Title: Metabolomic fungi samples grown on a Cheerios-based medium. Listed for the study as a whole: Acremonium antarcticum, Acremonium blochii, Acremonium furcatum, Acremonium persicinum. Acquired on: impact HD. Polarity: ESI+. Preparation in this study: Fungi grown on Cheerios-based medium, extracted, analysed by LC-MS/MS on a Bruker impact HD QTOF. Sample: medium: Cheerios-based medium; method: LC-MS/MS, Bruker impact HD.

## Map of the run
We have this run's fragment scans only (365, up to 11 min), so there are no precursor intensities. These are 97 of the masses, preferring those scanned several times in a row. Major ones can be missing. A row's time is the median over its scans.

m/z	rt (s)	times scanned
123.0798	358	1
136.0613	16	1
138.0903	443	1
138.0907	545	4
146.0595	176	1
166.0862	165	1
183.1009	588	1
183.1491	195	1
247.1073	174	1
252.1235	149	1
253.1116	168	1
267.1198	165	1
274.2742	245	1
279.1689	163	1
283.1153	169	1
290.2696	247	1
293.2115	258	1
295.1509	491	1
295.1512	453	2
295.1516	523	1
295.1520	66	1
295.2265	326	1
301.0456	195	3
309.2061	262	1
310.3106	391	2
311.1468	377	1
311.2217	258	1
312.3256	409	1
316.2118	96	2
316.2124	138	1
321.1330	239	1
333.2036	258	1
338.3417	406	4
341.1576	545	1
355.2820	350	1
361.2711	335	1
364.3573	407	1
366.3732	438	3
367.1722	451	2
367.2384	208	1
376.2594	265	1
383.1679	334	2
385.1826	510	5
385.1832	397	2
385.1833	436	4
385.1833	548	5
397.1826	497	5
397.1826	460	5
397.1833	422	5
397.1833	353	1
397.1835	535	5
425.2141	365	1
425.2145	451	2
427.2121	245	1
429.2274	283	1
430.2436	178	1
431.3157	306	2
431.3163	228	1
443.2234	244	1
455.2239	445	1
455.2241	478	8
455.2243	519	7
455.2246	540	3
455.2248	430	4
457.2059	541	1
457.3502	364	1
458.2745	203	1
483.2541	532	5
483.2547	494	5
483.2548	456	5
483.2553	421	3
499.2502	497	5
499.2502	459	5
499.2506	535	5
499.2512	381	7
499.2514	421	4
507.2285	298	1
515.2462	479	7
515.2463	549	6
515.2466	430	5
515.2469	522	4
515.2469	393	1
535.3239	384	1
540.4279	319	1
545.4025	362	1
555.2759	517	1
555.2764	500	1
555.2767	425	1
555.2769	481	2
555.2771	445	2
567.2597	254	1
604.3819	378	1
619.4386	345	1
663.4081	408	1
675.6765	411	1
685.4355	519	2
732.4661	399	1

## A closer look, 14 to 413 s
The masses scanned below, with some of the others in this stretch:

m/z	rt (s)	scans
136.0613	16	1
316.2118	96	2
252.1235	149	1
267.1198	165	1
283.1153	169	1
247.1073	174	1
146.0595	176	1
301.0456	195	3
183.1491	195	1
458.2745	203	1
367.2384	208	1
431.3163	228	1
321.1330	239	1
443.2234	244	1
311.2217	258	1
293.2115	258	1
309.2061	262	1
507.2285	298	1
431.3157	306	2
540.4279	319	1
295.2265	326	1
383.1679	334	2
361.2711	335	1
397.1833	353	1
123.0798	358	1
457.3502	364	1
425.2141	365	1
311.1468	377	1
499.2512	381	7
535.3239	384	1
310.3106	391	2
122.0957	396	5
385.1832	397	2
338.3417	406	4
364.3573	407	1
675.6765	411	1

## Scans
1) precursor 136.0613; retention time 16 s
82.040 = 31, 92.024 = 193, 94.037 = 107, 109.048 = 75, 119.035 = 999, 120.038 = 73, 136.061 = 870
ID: [M+H]+, C5H5N5, n1cnc(N)c2nc[nH]c12, Adenine [level 2]. Belongs to Organoheterocyclic compounds / Imidazopyrimidines.
Annotated peaks: 82.040 C3H4N3+ (C2H2N2 lost) | 92.024 C4H2N3+ (CH4N2 lost) | 119.035 C5H3N4+ (NH3 lost) | 136.061 precursor

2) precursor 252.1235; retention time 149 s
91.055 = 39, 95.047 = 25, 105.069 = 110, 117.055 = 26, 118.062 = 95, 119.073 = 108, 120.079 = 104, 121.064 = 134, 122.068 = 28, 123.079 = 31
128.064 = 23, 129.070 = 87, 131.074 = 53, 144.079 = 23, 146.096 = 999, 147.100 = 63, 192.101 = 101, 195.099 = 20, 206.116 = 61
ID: Ion C13H18NO4+, likely [M+H]+ of C13H17NO4; structure open. Likely class: Carboxylic acids and derivatives.
Structure candidates for C13H17NO4 [M+H]+, most likely first: 0.24 1-methyl hydrogen 3-phenyl-2(s),2'(s)-iminodipropionate, COC(=O)C(Cc1ccccc1)NC(C)C(=O)O | 0.76 other
Annotated peaks: 105.069 C8H9+ | 129.070 C10H9+ | 146.096 C10H12N+ | 192.101 C11H14NO2+ (C2H4O2 lost) | 206.116 C12H16NO2+ (CH2O2 lost)

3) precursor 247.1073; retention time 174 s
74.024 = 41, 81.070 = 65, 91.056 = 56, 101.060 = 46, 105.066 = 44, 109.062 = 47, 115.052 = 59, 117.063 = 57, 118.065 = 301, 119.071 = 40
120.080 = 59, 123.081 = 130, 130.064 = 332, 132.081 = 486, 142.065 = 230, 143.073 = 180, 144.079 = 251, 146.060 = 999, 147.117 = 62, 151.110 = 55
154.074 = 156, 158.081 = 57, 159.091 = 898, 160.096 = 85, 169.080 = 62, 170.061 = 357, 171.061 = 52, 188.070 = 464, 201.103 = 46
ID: Neutral formula C13H14N2O3 ([M+H]+); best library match N-Acetyltryptophan, SMILES CC(O)=NC(Cc1c[nH]c2ccccc12)C(=O)O. Class: Organic acids and derivatives / Carboxylic acids and derivatives.
Annotated peaks: 74.024 C2H4NO2+ | 118.065 C8H8N+ | 130.064 C9H8N+ indolylmethyl (quinolinium) | 132.081 C9H10N+ | 142.065 C10H8N+ | 144.079 C10H10N+ | 146.060 C9H8NO+ | 158.081 C7H12NO3+ (C6H3N lost) | 159.091 C10H11N2+ tryptophan immonium | 170.061 C11H8NO+ (C2H7NO2 lost) | 188.070 C11H10NO2+ (C2H5NO lost) | 201.103 C12H13N2O+ (CH2O2 lost)

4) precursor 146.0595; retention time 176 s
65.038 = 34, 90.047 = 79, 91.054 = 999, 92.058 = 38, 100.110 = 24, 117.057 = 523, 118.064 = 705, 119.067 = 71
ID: Ion formula C9H8NO+; adduct and structure open.
Annotated peaks: 91.054 C7H7+ (C2HNO lost) | 118.064 C8H8N+ (CO lost)

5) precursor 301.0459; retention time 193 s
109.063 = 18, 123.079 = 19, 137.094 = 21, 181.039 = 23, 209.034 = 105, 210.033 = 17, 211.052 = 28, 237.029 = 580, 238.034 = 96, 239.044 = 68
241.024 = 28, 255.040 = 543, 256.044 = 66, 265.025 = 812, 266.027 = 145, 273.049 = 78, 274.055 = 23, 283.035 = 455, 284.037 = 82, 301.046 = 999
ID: Ion C14H9N2O6+, likely [M+H]+ of C14H8N2O6; structure open.
Annotated peaks: 239.044 C13H7N2O3+ (CH2O3 lost) | 255.040 C13H7N2O4+ (CH2O2 lost) | 273.049 C13H9N2O5+ (CO lost) | 301.046 precursor

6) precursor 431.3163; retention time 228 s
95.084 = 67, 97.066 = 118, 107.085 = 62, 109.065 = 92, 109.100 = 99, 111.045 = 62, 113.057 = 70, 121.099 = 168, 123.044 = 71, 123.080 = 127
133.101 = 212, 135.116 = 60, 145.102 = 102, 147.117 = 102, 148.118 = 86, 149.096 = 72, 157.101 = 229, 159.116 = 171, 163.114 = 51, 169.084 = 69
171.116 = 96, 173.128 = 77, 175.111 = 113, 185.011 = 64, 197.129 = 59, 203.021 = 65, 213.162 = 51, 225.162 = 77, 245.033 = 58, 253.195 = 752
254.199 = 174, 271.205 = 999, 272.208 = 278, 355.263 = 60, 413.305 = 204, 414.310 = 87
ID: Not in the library, but it fragments like diosgenin (CC1CCC2(OC1)OC1CC3C4CC=C5CC(O)CCC5(C)C4CCC3(C)C1C2C) offset by +15.9949 = +O. (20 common, 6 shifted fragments) Ion C27H43O4+, neutral C27H42O4. The scaffold is a hypothesis.
Annotated peaks: 95.084 C7H11+ | 97.066 C6H9O+ | 107.085 C8H11+ | 109.065 C7H9O+ | 109.100 C8H13+ | 133.101 C10H13+ | 135.116 C10H15+ | 145.102 C11H13+ | 147.117 C11H15+ | 149.096 C10H13O+ | 157.101 C12H13+ | 159.116 C12H15+ | 171.116 C13H15+ | 175.111 C12H15O+ | 225.162 C17H21+ | 253.195 C19H25+ | 271.205 C19H27O+

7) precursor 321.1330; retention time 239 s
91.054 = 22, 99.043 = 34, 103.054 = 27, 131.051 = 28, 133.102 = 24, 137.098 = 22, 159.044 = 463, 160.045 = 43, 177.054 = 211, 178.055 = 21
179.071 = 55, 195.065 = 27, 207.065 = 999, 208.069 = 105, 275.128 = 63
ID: Neutral formula C17H20O6 ([M+H]+); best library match mycophenolic acid, SMILES COc1c(C)c2c(c(O)c1CC=C(C)CCC(=O)O)C(=O)OC2. (Isocoumarans).
Annotated peaks: 159.044 C10H7O2+ | 177.054 C10H9O3+ | 195.065 C10H11O4+ | 207.065 C11H11O4+ | 275.128 C16H19O4+ (CH2O2 lost)

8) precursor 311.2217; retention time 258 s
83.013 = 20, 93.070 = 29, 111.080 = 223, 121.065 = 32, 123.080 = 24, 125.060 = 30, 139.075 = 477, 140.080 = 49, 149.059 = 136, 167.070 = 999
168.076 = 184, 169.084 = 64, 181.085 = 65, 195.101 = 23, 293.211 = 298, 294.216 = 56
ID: Ion formula C18H31O4+; adduct and structure open.
Annotated peaks: 111.080 C7H11O+ | 139.075 C8H11O2+ | 149.059 C9H9O2+ | 167.070 C9H11O3+ | 293.211 C18H29O3+ (H2O lost)

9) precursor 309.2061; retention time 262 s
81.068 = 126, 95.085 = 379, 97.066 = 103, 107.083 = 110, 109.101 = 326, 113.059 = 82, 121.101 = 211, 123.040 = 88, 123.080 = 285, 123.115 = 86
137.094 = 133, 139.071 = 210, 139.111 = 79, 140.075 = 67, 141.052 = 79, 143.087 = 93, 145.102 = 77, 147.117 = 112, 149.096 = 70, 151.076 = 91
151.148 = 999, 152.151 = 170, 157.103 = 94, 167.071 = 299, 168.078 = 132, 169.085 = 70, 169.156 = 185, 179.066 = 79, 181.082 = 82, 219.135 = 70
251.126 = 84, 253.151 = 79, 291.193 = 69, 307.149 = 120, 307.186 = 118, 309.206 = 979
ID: Ion formula C18H29O4+; adduct and structure open.
Structure candidates for C18H28O4 [M+H]+, most likely first: 0.14 C=C1CC(C)C(C)(OC(=O)CCOC(=O)C(=C)C)C(CC)C1 | 0.08 C=CC(=O)OCC(C)OC(=O)C12CCC(CCC)(CC1)CC2 | 0.05 CC(C)(OC(=O)C1(C(=O)O)CCCC1)C1CC2CCC1CC2 | 0.05 CC(C)(C)C1(OC(=O)C2(C(=O)O)CCCC2)CC2CCC1C2 | 0.68 other
Annotated peaks: 81.068 C6H9+ | 95.085 C7H11+ | 109.101 C8H13+ | 113.059 C6H9O2+ | 121.101 C9H13+ | 123.115 C9H15+ | 139.111 C9H15O+ | 147.117 C11H15+ | 149.096 C10H13O+ | 151.076 C9H11O2+ | 151.148 C11H19+ | 167.071 C9H11O3+ | 169.085 C9H13O3+ | 251.126 C14H19O4+ (C4H10 lost) | 291.193 C18H27O3+ (H2O lost) | 309.206 precursor

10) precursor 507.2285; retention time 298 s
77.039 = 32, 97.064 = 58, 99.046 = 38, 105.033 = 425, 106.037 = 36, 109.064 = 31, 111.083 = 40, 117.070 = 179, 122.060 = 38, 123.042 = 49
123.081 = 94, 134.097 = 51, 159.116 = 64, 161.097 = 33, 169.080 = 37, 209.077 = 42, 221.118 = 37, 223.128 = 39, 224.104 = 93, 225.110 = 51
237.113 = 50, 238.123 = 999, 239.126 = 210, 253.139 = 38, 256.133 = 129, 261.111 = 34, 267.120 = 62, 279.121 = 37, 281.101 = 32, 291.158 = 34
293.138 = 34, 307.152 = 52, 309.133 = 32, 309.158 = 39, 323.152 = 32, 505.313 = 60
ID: [M+H]+ of C32H30N2O4. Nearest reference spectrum Asperphenamate, O=C(NC(COC(=O)C(Cc1ccccc1)NC(=O)c1ccccc1)Cc1ccccc1)c1ccccc1; the fit is partial, so an isomer is as likely. Compound class: Carboxylic acids and derivatives.
Annotated peaks: 105.033 C7H5O+ | 117.070 C9H9+ | 122.060 C7H8NO+ | 134.097 C9H12N+ | 225.110 C12H17O4+ | 238.123 C16H16NO+ | 256.133 C16H18NO2+

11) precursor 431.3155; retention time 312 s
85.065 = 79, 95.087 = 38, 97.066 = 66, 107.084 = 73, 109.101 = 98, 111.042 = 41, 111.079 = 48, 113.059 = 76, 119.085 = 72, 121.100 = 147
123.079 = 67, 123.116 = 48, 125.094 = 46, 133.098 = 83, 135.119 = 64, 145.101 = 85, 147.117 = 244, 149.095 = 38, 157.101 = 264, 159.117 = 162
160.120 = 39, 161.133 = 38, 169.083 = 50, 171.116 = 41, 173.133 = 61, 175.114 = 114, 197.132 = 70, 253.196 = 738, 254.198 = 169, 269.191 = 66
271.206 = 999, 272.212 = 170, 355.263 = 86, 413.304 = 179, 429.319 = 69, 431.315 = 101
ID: Level 3: related to the [M+H]+ ion of diosgenin, CC1CCC2(OC1)OC1CC3C4CC=C5CC(O)CCC5(C)C4CCC3(C)C1C2C, with +O (+15.9949 Da). (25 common, 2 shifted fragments) Likely C27H42O4, observed as [M+H]+. The scaffold is a hypothesis.
Annotated peaks: 97.066 C6H9O+ | 107.084 C8H11+ | 109.101 C8H13+ | 111.079 C7H11O+ | 119.085 C9H11+ | 121.100 C9H13+ | 145.101 C11H13+ | 147.117 C11H15+ | 149.095 C10H13O+ | 157.101 C12H13+ | 159.117 C12H15+ | 161.133 C12H17+ | 171.116 C13H15+ | 173.133 C13H17+ | 197.132 C15H17+ | 253.196 C19H25+ | 269.191 C19H25O+ | 271.206 C19H27O+ | 431.315 precursor

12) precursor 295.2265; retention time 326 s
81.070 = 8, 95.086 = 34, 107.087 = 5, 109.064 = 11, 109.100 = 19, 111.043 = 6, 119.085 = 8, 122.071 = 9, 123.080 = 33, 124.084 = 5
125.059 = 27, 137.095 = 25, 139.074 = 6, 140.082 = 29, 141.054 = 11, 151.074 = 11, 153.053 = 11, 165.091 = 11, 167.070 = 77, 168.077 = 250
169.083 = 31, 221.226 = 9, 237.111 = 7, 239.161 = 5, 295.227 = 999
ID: Ion C18H31O3+, likely [M+H]+ of C18H30O3; structure open.
Annotated peaks: 95.086 C7H11+ | 109.064 C7H9O+ | 109.100 C8H13+ | 125.059 C7H9O2+ | 137.095 C9H13O+ | 141.054 C7H9O3+ | 151.074 C9H11O2+ | 153.053 C8H9O3+ | 165.091 C10H13O2+ | 167.070 C9H11O3+ | 295.227 precursor

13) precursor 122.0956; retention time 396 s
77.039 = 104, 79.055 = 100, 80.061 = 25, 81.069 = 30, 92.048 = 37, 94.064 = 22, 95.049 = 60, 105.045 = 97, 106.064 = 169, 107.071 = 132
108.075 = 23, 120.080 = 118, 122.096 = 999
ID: Ion C8H12N+, likely [M+H]+ of C8H11N; structure open.
Structure candidates for C8H11N [M+H]+, most likely first: 0.21 2,4,6-Trimethylpyridine, Cc1cc(C)nc(C)c1 | 0.04 3,5-Xylidine, Cc1cc(C)cc(N)c1 | 0.03 2,3-Xylidine, Cc1cccc(N)c1C | 0.03 2,4-Dimethylaniline, Cc1ccc(N)c(C)c1 | 0.69 other
Annotated peaks: 77.039 C6H5+ (C2H7N lost) | 79.055 C6H7+ (C2H5N lost) | 81.069 C6H9+ (C2H3N lost) | 92.048 C6H6N+ (C2H6 lost) | 94.064 C6H8N+ (C2H4 lost) | 106.064 C7H8N+ (CH4 lost) | 122.096 precursor

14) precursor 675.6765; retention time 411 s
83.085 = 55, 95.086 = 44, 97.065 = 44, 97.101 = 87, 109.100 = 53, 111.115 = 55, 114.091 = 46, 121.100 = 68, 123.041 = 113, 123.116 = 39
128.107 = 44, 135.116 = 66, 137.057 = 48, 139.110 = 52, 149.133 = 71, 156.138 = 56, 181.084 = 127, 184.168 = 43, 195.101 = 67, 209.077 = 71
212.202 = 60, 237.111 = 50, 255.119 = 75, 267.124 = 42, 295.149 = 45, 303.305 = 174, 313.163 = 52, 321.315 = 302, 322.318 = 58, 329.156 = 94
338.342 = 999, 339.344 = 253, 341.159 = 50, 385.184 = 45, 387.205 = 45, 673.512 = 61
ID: Ion formula C44H87N2O2+; adduct and structure open. Likely class: Fatty Acyls.
Annotated peaks: 83.085 C6H11+ | 95.086 C7H11+ | 97.065 C6H9O+ | 97.101 C7H13+ | 109.100 C8H13+ | 114.091 C6H12NO+ | 121.100 C9H13+ | 128.107 C7H14NO+ | 135.116 C10H15+ | 149.133 C11H17+ | 156.138 C9H18NO+ | 184.168 C11H22NO+ | 303.305 C22H39+ | 321.315 C22H41O+ | 338.342 C22H44NO+

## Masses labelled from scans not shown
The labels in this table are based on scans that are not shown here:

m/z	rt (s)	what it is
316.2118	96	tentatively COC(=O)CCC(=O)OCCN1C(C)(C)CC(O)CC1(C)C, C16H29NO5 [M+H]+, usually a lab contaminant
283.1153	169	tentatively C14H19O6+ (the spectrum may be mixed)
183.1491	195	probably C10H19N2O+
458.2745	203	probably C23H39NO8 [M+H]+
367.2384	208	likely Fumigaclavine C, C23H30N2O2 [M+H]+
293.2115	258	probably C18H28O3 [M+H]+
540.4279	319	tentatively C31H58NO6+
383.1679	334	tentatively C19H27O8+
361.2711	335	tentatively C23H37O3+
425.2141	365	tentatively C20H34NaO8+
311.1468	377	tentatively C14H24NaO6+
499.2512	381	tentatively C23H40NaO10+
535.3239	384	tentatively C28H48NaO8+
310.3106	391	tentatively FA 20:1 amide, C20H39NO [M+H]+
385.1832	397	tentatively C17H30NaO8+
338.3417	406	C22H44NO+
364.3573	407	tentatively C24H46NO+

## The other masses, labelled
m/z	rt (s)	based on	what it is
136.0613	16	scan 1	putatively Adenine, C5H5N5 [M+H]+
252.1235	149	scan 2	probably C13H17NO4 [M+H]+
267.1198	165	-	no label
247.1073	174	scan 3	putatively N-Acetyltryptophan, C13H14N2O3 [M+H]+
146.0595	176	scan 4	C9H8NO+
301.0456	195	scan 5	probably C14H8N2O6 [M+H]+
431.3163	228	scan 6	C27H43O4+
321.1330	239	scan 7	putatively mycophenolic acid, C17H20O6 [M+H]+
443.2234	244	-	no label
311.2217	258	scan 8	C18H31O4+
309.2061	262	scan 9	C18H29O4+
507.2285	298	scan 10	tentatively Asperphenamate or an isomer, C32H30N2O4 [M+H]+
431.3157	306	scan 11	probably C27H42O4 [M+H]+
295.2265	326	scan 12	probably C18H30O3 [M+H]+
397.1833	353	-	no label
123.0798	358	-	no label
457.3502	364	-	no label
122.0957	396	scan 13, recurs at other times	probably C8H11N [M+H]+ (perhaps background, or a peak's tail)
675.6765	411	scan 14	C44H87N2O2+